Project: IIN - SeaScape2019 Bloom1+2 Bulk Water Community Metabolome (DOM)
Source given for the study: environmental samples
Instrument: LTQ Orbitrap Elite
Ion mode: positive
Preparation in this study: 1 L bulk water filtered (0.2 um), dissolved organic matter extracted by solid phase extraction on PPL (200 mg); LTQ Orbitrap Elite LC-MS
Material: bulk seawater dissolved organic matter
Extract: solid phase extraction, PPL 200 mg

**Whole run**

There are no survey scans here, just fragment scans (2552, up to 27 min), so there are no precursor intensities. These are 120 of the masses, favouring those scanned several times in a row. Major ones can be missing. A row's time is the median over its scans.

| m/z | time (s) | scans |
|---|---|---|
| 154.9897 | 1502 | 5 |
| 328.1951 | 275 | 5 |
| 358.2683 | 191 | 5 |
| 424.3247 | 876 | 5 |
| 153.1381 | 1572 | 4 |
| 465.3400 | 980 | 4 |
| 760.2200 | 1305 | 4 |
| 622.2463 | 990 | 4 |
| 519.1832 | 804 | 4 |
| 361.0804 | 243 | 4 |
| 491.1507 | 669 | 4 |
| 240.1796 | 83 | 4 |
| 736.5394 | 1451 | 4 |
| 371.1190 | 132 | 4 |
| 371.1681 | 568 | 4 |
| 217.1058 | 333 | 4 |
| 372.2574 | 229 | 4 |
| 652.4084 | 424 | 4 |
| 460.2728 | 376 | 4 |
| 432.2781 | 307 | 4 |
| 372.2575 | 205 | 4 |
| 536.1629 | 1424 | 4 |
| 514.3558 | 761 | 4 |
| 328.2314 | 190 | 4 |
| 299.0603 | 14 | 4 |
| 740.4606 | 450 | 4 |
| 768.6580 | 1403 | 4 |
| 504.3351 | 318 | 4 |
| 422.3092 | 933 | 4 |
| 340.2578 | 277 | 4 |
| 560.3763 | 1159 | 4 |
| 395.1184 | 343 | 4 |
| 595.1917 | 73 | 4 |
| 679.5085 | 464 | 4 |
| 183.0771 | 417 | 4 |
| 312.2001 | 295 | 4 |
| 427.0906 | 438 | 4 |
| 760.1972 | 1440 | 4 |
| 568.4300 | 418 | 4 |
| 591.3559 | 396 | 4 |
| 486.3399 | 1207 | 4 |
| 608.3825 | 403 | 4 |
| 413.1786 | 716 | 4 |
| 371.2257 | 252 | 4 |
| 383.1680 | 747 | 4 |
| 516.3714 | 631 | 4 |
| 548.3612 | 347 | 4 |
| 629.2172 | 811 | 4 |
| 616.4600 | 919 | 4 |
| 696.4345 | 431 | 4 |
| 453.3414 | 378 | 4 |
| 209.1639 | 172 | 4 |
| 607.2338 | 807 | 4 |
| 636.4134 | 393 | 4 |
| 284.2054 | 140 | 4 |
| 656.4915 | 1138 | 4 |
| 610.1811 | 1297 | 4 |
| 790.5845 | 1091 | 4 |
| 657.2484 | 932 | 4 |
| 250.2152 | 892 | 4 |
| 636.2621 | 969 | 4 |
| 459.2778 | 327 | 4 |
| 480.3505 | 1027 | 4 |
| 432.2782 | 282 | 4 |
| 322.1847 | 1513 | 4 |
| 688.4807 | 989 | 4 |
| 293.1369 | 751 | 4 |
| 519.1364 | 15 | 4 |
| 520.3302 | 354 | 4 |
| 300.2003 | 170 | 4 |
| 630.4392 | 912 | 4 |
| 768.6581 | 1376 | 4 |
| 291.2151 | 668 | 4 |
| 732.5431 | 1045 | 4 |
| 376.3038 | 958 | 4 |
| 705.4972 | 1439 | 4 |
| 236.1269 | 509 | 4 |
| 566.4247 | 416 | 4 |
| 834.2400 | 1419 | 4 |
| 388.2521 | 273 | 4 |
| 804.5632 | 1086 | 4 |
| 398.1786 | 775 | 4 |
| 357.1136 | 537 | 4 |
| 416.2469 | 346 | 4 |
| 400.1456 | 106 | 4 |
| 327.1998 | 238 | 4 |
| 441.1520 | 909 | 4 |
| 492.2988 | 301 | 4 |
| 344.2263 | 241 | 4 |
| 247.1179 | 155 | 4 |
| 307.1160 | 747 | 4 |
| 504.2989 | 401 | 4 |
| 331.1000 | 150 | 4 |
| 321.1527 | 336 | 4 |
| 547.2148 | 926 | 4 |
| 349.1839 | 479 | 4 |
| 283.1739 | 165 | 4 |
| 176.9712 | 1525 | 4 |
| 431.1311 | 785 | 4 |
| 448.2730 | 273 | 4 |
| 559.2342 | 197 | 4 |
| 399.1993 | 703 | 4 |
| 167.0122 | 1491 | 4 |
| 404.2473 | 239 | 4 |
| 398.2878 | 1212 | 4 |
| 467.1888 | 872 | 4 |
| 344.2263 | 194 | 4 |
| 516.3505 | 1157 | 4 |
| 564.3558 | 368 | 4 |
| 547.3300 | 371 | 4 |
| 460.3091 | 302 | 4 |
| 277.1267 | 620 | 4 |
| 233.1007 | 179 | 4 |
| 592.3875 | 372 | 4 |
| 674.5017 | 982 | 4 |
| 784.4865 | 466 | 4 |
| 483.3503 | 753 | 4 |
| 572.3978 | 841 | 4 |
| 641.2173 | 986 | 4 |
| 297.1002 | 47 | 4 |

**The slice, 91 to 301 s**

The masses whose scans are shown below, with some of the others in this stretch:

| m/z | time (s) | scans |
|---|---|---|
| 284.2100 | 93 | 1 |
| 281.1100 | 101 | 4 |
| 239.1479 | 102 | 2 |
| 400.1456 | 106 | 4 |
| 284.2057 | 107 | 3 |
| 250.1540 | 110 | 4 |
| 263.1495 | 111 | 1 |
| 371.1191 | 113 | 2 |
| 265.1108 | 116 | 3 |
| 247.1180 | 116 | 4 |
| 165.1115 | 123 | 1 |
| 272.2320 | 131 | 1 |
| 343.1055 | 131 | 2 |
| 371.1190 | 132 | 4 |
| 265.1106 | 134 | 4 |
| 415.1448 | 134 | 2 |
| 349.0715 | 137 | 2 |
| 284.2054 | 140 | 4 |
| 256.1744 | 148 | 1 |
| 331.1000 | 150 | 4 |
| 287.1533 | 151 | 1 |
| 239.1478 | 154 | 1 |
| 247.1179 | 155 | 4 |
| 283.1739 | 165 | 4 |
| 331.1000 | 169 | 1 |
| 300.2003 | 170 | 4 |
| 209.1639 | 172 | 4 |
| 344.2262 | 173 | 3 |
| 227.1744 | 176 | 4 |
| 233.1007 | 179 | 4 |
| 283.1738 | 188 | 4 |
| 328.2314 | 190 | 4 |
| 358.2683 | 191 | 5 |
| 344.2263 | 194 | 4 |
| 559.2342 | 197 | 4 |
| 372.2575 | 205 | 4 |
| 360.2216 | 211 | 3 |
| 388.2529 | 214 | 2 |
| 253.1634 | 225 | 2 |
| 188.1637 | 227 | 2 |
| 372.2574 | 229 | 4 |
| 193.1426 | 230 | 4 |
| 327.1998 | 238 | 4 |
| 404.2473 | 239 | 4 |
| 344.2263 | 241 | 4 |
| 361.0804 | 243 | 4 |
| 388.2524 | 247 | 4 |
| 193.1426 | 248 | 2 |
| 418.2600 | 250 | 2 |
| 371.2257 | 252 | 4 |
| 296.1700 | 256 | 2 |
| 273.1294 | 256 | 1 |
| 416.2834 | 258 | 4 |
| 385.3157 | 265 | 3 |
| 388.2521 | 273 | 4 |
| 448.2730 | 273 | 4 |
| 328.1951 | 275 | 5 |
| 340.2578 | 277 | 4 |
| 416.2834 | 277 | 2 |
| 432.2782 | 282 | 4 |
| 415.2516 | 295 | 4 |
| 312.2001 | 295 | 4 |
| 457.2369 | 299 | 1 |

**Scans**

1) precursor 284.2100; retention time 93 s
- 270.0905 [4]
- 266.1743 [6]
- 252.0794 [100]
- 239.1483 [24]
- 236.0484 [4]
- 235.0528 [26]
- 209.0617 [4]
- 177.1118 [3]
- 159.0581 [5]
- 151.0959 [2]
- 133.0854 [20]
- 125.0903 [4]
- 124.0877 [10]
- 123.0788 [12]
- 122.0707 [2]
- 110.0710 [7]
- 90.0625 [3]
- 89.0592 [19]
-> By mass alone: 110.0710 C5H8N3+. No confident formula. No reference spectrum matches.

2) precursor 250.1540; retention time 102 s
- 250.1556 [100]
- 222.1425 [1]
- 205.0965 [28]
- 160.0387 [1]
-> Best ion formula, uncertain: C13H20N3O2+.
Peak assignments:
205.0965 C11H13N2O2+ loss of C2H7N
250.1556 C13H20N3O2+ (precursor)

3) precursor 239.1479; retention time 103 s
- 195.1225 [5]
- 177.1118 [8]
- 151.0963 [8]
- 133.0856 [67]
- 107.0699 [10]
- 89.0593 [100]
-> Likely pentaethylene glycol, OCCOCCOCCOCCOCCO (C10H22O6, [M+H]+). Likely class: Organooxygen compounds.
Peak assignments:
89.0593 C4H9O2+ (piece *CCOCCO)
107.0699 C4H11O3+ (piece *OCCOCCO)
133.0856 C6H13O3+ (piece *CCOCCOCCO)
151.0963 C6H15O4+ (piece *OCCOCCOCCO)
177.1118 C8H17O4+ (piece *CCOCCOCCOCCO)
195.1225 C8H19O5+ loss of C2H4O
Structure candidates for C10H22O6 [M+H]+, most likely first:
pentaethylene glycol, OCCOCCOCCOCCOCCO (0.76)
other (0.24)

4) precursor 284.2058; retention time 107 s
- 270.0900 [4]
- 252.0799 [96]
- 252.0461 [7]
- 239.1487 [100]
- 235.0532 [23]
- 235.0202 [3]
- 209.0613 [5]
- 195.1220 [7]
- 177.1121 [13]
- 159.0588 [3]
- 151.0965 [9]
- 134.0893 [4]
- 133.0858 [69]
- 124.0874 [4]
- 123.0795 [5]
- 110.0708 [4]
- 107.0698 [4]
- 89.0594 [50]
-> Likely formula C12H26O6 ([M+NH4]+, ion C12H30NO6+).
Peak assignments:
89.0594 C4H9O2+
123.0795 C8H11O+
133.0858 C6H13O3+
151.0965 C6H15O4+ loss of C6H15NO2
195.1220 C8H19O5+ loss of C4H11NO
239.1487 C10H23O6+ loss of C2H7N

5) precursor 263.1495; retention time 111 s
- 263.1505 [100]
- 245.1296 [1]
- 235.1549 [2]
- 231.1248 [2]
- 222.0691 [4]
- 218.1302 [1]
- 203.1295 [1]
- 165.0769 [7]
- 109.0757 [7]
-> Neutral losses: CO to 235.1549, CH4O to 231.1248, C2H4O2 to 203.1295. By mass alone: 109.0757 C6H9N2+. No confident formula. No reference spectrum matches.

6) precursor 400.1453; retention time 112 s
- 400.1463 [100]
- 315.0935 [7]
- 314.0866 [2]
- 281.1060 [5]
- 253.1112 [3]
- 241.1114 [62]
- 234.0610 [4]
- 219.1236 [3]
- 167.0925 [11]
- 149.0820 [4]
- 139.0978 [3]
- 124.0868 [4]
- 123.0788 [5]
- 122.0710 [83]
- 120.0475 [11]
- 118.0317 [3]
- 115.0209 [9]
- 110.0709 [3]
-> By mass alone: 167.0925 C7H11N4O+, 124.0868 C6H10N3+, 122.0710 C6H8N3+. No confident formula. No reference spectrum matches.

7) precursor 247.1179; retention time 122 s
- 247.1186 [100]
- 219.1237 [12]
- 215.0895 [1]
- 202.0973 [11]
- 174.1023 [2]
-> Likely formula C12H14N4O2 ([M+H]+, ion C12H15N4O2+).
Peak assignments:
174.1023 C10H12N3+ loss of C2H3NO2
202.0973 C11H12N3O+ loss of CH3NO
219.1237 C11H15N4O+ loss of CO
247.1186 C12H15N4O2+ (precursor)

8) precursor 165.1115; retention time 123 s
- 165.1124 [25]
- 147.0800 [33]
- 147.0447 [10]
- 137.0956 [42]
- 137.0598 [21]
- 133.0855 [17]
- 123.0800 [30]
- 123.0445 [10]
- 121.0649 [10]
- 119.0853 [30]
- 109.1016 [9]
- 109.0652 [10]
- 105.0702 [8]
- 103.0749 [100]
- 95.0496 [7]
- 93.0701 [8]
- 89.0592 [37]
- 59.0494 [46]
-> [M+H]+ of C7H16O4; best candidate, uncertain: Triethylene glycol monomethyl ether, COCCOCCOCCO. Likely class: Organooxygen compounds.
Peak assignments:
59.0494 C3H7O+ loss of C4H10O3
89.0592 C4H9O2+ loss of C3H8O2
93.0701 C7H9+
95.0496 C6H7O+
103.0749 C5H11O2+ loss of C2H6O2
133.0855 C6H13O3+ loss of CH4O
165.1124 C7H17O4+ (precursor)
Structure candidates for C7H16O4 [M+H]+, most likely first:
Triethylene glycol monomethyl ether, COCCOCCOCCO (0.64)
1-[1-(1-methoxyethoxy)ethoxy]ethanol, COC(C)OC(C)OC(C)O (0.03)
other (0.33)

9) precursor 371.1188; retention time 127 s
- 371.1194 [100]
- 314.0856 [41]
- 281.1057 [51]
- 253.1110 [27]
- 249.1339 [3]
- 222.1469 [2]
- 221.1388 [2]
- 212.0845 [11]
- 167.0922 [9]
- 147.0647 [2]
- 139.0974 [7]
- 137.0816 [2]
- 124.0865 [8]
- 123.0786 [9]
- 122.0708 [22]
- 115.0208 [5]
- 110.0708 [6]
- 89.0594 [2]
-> By mass alone: 167.0922 C7H11N4O+, 139.0974 C6H11N4+, 124.0865 C6H10N3+, 122.0708 C6H8N3+, 110.0708 C5H8N3+. Ranked ion formulas (unconfirmed): C15H23N4O3S2+ 0.27. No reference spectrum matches.

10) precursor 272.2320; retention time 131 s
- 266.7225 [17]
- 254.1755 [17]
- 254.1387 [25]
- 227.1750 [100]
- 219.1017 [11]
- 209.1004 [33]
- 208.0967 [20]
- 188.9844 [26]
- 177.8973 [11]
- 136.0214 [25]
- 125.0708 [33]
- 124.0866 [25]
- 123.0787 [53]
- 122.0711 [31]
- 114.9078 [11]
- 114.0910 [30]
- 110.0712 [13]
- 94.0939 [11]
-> Neutral losses: C2H7N to 227.1750. By mass alone: 114.0910 C6H12NO+. No confident formula. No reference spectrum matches.

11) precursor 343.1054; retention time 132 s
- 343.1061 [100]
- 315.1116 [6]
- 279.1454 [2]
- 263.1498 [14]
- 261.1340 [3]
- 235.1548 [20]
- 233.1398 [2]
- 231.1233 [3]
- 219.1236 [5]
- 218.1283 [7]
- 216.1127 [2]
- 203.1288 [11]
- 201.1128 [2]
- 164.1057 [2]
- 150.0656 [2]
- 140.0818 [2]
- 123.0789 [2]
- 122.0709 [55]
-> Neutral losses: CO to 315.1116, SO3 to 263.1498. By mass alone: 122.0709 C6H8N3+. Ranked ion formulas (unconfirmed): C13H19N4O5S+ 0.36. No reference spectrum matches.

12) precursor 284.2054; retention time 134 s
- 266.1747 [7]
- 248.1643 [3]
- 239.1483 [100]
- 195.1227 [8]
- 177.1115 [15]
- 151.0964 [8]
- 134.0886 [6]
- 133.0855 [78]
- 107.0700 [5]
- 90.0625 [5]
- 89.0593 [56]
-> [M+NH4]+ of C12H26O6; best candidate, uncertain: 3,6,9,12,15-Pentaoxaheptadecan-1-ol, CCOCCOCCOCCOCCOCCO. Likely class: Organooxygen compounds.
Peak assignments:
89.0593 C4H9O2+
107.0700 C4H11O3+ loss of C8H19NO3
133.0855 C6H13O3+
151.0964 C6H15O4+ loss of C6H15NO2
195.1227 C8H19O5+ loss of C4H11NO
239.1483 C10H23O6+ loss of C2H7N
Structure candidates for C12H26O6 [M+NH4]+, most likely first:
3,6,9,12,15-Pentaoxaheptadecan-1-ol, CCOCCOCCOCCOCCOCCO (0.54)
other (0.46)

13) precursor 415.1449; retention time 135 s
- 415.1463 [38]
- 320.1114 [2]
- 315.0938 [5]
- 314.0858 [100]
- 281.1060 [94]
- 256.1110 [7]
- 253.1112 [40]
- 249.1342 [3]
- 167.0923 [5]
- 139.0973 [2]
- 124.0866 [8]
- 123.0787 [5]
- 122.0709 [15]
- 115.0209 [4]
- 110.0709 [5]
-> By mass alone: 167.0923 C7H11N4O+, 124.0866 C6H10N3+, 122.0709 C6H8N3+. Ranked ion formulas (unconfirmed): C17H27N4O4S2+ 0.16. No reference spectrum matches.

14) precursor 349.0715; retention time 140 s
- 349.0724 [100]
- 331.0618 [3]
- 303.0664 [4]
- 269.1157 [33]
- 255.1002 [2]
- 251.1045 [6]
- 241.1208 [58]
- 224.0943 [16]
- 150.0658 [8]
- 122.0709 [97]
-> Neutral losses: SO3 to 269.1157. By mass alone: 122.0709 C6H8N3+. Ranked ion formulas (unconfirmed): C12H18ClN4O4S+ 0.17. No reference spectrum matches.

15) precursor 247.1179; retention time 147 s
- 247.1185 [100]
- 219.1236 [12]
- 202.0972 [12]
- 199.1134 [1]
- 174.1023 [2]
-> Likely formula C12H14N4O2 ([M+H]+, ion C12H15N4O2+).
Peak assignments:
174.1023 C10H12N3+ loss of C2H3NO2
202.0972 C11H12N3O+ loss of CH3NO
219.1236 C11H15N4O+ loss of CO
247.1185 C12H15N4O2+ (precursor)

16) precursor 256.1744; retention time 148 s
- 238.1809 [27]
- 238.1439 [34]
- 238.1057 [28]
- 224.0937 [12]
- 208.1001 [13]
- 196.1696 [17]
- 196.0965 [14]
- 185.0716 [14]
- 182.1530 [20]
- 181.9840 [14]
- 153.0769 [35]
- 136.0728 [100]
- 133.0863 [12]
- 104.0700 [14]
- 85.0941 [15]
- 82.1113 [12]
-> No confident formula. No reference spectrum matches.

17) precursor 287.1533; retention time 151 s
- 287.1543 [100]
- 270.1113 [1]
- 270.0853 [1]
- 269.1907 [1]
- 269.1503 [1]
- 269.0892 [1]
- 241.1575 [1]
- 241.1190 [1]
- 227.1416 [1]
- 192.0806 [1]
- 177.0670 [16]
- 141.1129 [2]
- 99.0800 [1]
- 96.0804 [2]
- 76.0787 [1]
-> By mass alone: 141.1129 C6H13N4+, 96.0804 C6H10N+. No confident formula. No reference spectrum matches.

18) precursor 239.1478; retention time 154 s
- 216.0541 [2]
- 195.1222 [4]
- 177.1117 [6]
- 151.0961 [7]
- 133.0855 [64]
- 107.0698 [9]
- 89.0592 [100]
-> Likely pentaethylene glycol, OCCOCCOCCOCCOCCO (C10H22O6, [M+H]+). Likely class: Organooxygen compounds.
Peak assignments:
89.0592 C4H9O2+ (piece *CCOCCO)
107.0698 C4H11O3+ (piece *OCCOCCO)
133.0855 C6H13O3+ (piece *CCOCCOCCO)
151.0961 C6H15O4+ (piece *OCCOCCOCCO)
177.1117 C8H17O4+ (piece *CCOCCOCCOCCO)
195.1222 C8H19O5+ loss of C2H4O
Structure candidates for C10H22O6 [M+H]+, most likely first:
pentaethylene glycol, OCCOCCOCCOCCOCCO (0.76)
other (0.24)

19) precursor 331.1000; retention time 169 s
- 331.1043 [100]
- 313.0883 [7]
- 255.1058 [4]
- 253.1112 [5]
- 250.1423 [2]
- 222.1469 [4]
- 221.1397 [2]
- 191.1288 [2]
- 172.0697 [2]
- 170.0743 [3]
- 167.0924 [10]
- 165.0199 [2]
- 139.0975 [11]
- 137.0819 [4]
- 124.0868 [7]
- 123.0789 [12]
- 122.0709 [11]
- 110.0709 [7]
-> By mass alone: 167.0924 C7H11N4O+, 139.0975 C6H11N4+, 137.0819 C6H9N4+, 124.0868 C6H10N3+, 122.0709 C6H8N3+, 110.0709 C5H8N3+. No confident formula. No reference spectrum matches.

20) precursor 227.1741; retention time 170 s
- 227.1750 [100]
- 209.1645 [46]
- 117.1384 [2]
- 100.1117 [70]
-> [M+H]+ of C12H22N2O2; best candidate, uncertain: 1,8-diazacyclotetradecane-2,7-dione, O=C1CCCCC(=O)NCCCCCCN1.
Peak assignments:
100.1117 C6H14N+ loss of C6H9NO2
209.1645 C12H21N2O+ loss of H2O
227.1750 C12H23N2O2+ (precursor)
Structure candidates for C12H22N2O2 [M+H]+, most likely first:
1,8-diazacyclotetradecane-2,7-dione, O=C1CCCCC(=O)NCCCCCCN1 (0.65)
other (0.35)

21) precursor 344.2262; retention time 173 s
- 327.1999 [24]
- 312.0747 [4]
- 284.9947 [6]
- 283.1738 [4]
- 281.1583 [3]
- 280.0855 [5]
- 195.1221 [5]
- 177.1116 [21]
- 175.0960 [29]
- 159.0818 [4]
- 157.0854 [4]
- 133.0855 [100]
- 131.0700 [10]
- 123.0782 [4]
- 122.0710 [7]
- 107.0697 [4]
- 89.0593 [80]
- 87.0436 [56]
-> Neutral losses: NH3 to 327.1999. By mass alone: 133.0855 C6H13O3+, 131.0700 C6H11O3+, 122.0710 C6H8N3+, 89.0593 C4H9O2+, 87.0436 C4H7O2+. No confident formula. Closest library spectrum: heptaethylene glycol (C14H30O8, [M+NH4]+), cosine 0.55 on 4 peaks; too weak to name it.

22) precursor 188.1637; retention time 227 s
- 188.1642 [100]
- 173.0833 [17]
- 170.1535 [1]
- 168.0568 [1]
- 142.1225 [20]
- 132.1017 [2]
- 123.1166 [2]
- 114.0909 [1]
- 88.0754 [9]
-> Likely formula C10H21NO2 ([M+H]+, ion C10H22NO2+).
Peak assignments:
88.0754 C4H10NO+ loss of C6H12O
123.1166 C9H15+
132.1017 C6H14NO2+ loss of C4H8
142.1225 C8H16NO+ loss of C2H6O
188.1642 C10H22NO2+ (precursor)

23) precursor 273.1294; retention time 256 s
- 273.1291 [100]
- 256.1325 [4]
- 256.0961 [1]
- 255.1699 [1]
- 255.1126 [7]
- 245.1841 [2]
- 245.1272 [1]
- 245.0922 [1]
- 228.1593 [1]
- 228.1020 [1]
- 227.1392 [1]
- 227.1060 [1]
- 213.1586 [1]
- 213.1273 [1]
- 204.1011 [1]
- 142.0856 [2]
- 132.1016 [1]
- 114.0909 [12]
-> Best ion formula, uncertain: C11H22NaO6+. This ion alone may not settle the call.

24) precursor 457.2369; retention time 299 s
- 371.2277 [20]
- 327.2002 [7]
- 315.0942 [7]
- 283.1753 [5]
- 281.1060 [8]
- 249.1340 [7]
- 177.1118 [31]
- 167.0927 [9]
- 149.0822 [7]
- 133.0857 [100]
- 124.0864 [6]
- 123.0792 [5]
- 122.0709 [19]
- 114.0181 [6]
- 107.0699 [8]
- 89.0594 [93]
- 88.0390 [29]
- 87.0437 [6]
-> By mass alone: 133.0857 C6H13O3+, 124.0864 C6H10N3+, 122.0709 C6H8N3+, 114.0181 C4H4NO3+, 107.0699 C4H11O3+, 89.0594 C4H9O2+, 88.0390 C3H6NO2+, 87.0437 C4H7O2+. No confident formula. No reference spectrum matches.

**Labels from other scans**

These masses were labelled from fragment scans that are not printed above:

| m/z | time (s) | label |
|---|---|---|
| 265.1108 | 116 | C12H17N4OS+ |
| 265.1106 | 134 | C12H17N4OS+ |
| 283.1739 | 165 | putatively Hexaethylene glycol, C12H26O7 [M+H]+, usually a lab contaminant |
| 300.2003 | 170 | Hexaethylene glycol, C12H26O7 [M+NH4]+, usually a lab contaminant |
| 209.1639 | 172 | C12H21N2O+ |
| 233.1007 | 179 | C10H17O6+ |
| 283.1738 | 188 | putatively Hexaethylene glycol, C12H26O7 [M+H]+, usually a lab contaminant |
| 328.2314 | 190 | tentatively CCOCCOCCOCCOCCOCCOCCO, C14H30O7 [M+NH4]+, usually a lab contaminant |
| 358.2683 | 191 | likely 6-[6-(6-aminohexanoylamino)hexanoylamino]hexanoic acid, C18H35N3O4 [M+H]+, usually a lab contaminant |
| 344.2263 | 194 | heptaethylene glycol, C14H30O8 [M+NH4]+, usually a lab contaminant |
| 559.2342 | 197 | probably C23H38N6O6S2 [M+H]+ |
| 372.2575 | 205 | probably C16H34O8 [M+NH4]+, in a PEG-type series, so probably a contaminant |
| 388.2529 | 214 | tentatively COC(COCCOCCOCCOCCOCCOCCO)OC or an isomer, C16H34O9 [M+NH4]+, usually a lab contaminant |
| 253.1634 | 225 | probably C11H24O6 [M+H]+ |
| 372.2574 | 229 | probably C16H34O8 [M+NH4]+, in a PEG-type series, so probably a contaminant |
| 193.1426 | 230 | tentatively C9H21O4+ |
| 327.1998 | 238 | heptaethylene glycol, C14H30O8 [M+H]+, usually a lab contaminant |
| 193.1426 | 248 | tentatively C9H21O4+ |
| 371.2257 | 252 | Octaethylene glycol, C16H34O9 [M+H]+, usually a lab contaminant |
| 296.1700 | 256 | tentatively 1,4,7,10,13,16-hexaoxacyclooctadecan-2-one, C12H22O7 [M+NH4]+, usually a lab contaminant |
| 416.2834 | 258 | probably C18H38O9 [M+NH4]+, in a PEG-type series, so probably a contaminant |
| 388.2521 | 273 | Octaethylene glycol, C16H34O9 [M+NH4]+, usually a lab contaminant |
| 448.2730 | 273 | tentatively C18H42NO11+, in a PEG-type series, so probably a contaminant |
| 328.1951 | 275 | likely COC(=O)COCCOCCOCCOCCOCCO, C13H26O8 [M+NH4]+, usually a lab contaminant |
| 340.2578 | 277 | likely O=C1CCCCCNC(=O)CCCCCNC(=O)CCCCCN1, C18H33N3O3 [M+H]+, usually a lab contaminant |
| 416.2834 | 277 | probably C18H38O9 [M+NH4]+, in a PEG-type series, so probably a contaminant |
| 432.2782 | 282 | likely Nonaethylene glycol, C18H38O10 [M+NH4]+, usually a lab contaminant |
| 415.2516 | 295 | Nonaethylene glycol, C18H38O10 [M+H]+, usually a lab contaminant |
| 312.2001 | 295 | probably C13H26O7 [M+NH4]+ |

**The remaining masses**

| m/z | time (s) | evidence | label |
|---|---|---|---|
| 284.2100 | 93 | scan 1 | unknown |
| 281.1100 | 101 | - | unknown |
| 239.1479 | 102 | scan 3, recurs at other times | likely pentaethylene glycol, C10H22O6 [M+H]+, usually a lab contaminant (perhaps background, or a peak's tail) |
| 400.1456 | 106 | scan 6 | unknown |
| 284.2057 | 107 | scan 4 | probably C12H26O6 [M+NH4]+ |
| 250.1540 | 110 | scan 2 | tentatively C13H20N3O2+ |
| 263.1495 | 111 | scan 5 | unknown |
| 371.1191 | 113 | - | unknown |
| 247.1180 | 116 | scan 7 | probably C12H14N4O2 [M+H]+ |
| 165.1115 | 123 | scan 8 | tentatively Triethylene glycol monomethyl ether, C7H16O4 [M+H]+, usually a lab contaminant |
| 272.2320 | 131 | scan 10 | unknown |
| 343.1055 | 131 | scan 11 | unknown |
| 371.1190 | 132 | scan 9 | unknown |
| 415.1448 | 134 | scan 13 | unknown |
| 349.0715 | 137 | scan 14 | unknown |
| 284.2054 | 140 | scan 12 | tentatively 3,6,9,12,15-Pentaoxaheptadecan-1-ol, C12H26O6 [M+NH4]+, usually a lab contaminant |
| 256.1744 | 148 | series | probably a PEG-type polymer or detergent, in a series 44.026 Da apart in neutral mass |
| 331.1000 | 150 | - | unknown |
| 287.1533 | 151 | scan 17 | unknown |
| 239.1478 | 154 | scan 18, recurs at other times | likely pentaethylene glycol, C10H22O6 [M+H]+, usually a lab contaminant (perhaps background, or a peak's tail) |
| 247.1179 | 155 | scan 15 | probably C12H14N4O2 [M+H]+ |
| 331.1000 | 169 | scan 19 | unknown |
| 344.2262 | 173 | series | probably a PEG-type polymer or detergent, in a series 44.026 Da apart in neutral mass |
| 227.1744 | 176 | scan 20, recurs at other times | tentatively 1,8-diazacyclotetradecane-2,7-dione, C12H22N2O2 [M+H]+, usually a lab contaminant (perhaps background, or a peak's tail) |
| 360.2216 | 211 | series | probably a PEG-type polymer or detergent, in a series 44.026 Da apart in neutral mass |
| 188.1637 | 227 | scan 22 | probably C10H21NO2 [M+H]+ |
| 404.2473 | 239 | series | probably a PEG-type polymer or detergent, in a series 44.026 Da apart in neutral mass |
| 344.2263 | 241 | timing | probably [M+NH4]+ of the molecule that gives 327.1998 (heptaethylene glycol), usually a lab contaminant |
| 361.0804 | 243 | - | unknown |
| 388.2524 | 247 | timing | probably [M+NH4]+ of the molecule that gives 371.2257 (Octaethylene glycol), usually a lab contaminant |
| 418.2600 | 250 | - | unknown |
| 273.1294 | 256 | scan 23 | tentatively C11H22NaO6+ |
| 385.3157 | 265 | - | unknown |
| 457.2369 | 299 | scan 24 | unknown |

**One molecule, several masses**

- At 238 s, 2 masses probably come from one molecule, heptaethylene glycol (C14H30O8), usually a lab contaminant: 327.1998 [M+H]+ and 344.2263 [M+NH4]+.
- At 252 s, 2 masses probably come from one molecule, Octaethylene glycol (C16H34O9), usually a lab contaminant: 371.2257 [M+H]+ and 388.2524 [M+NH4]+.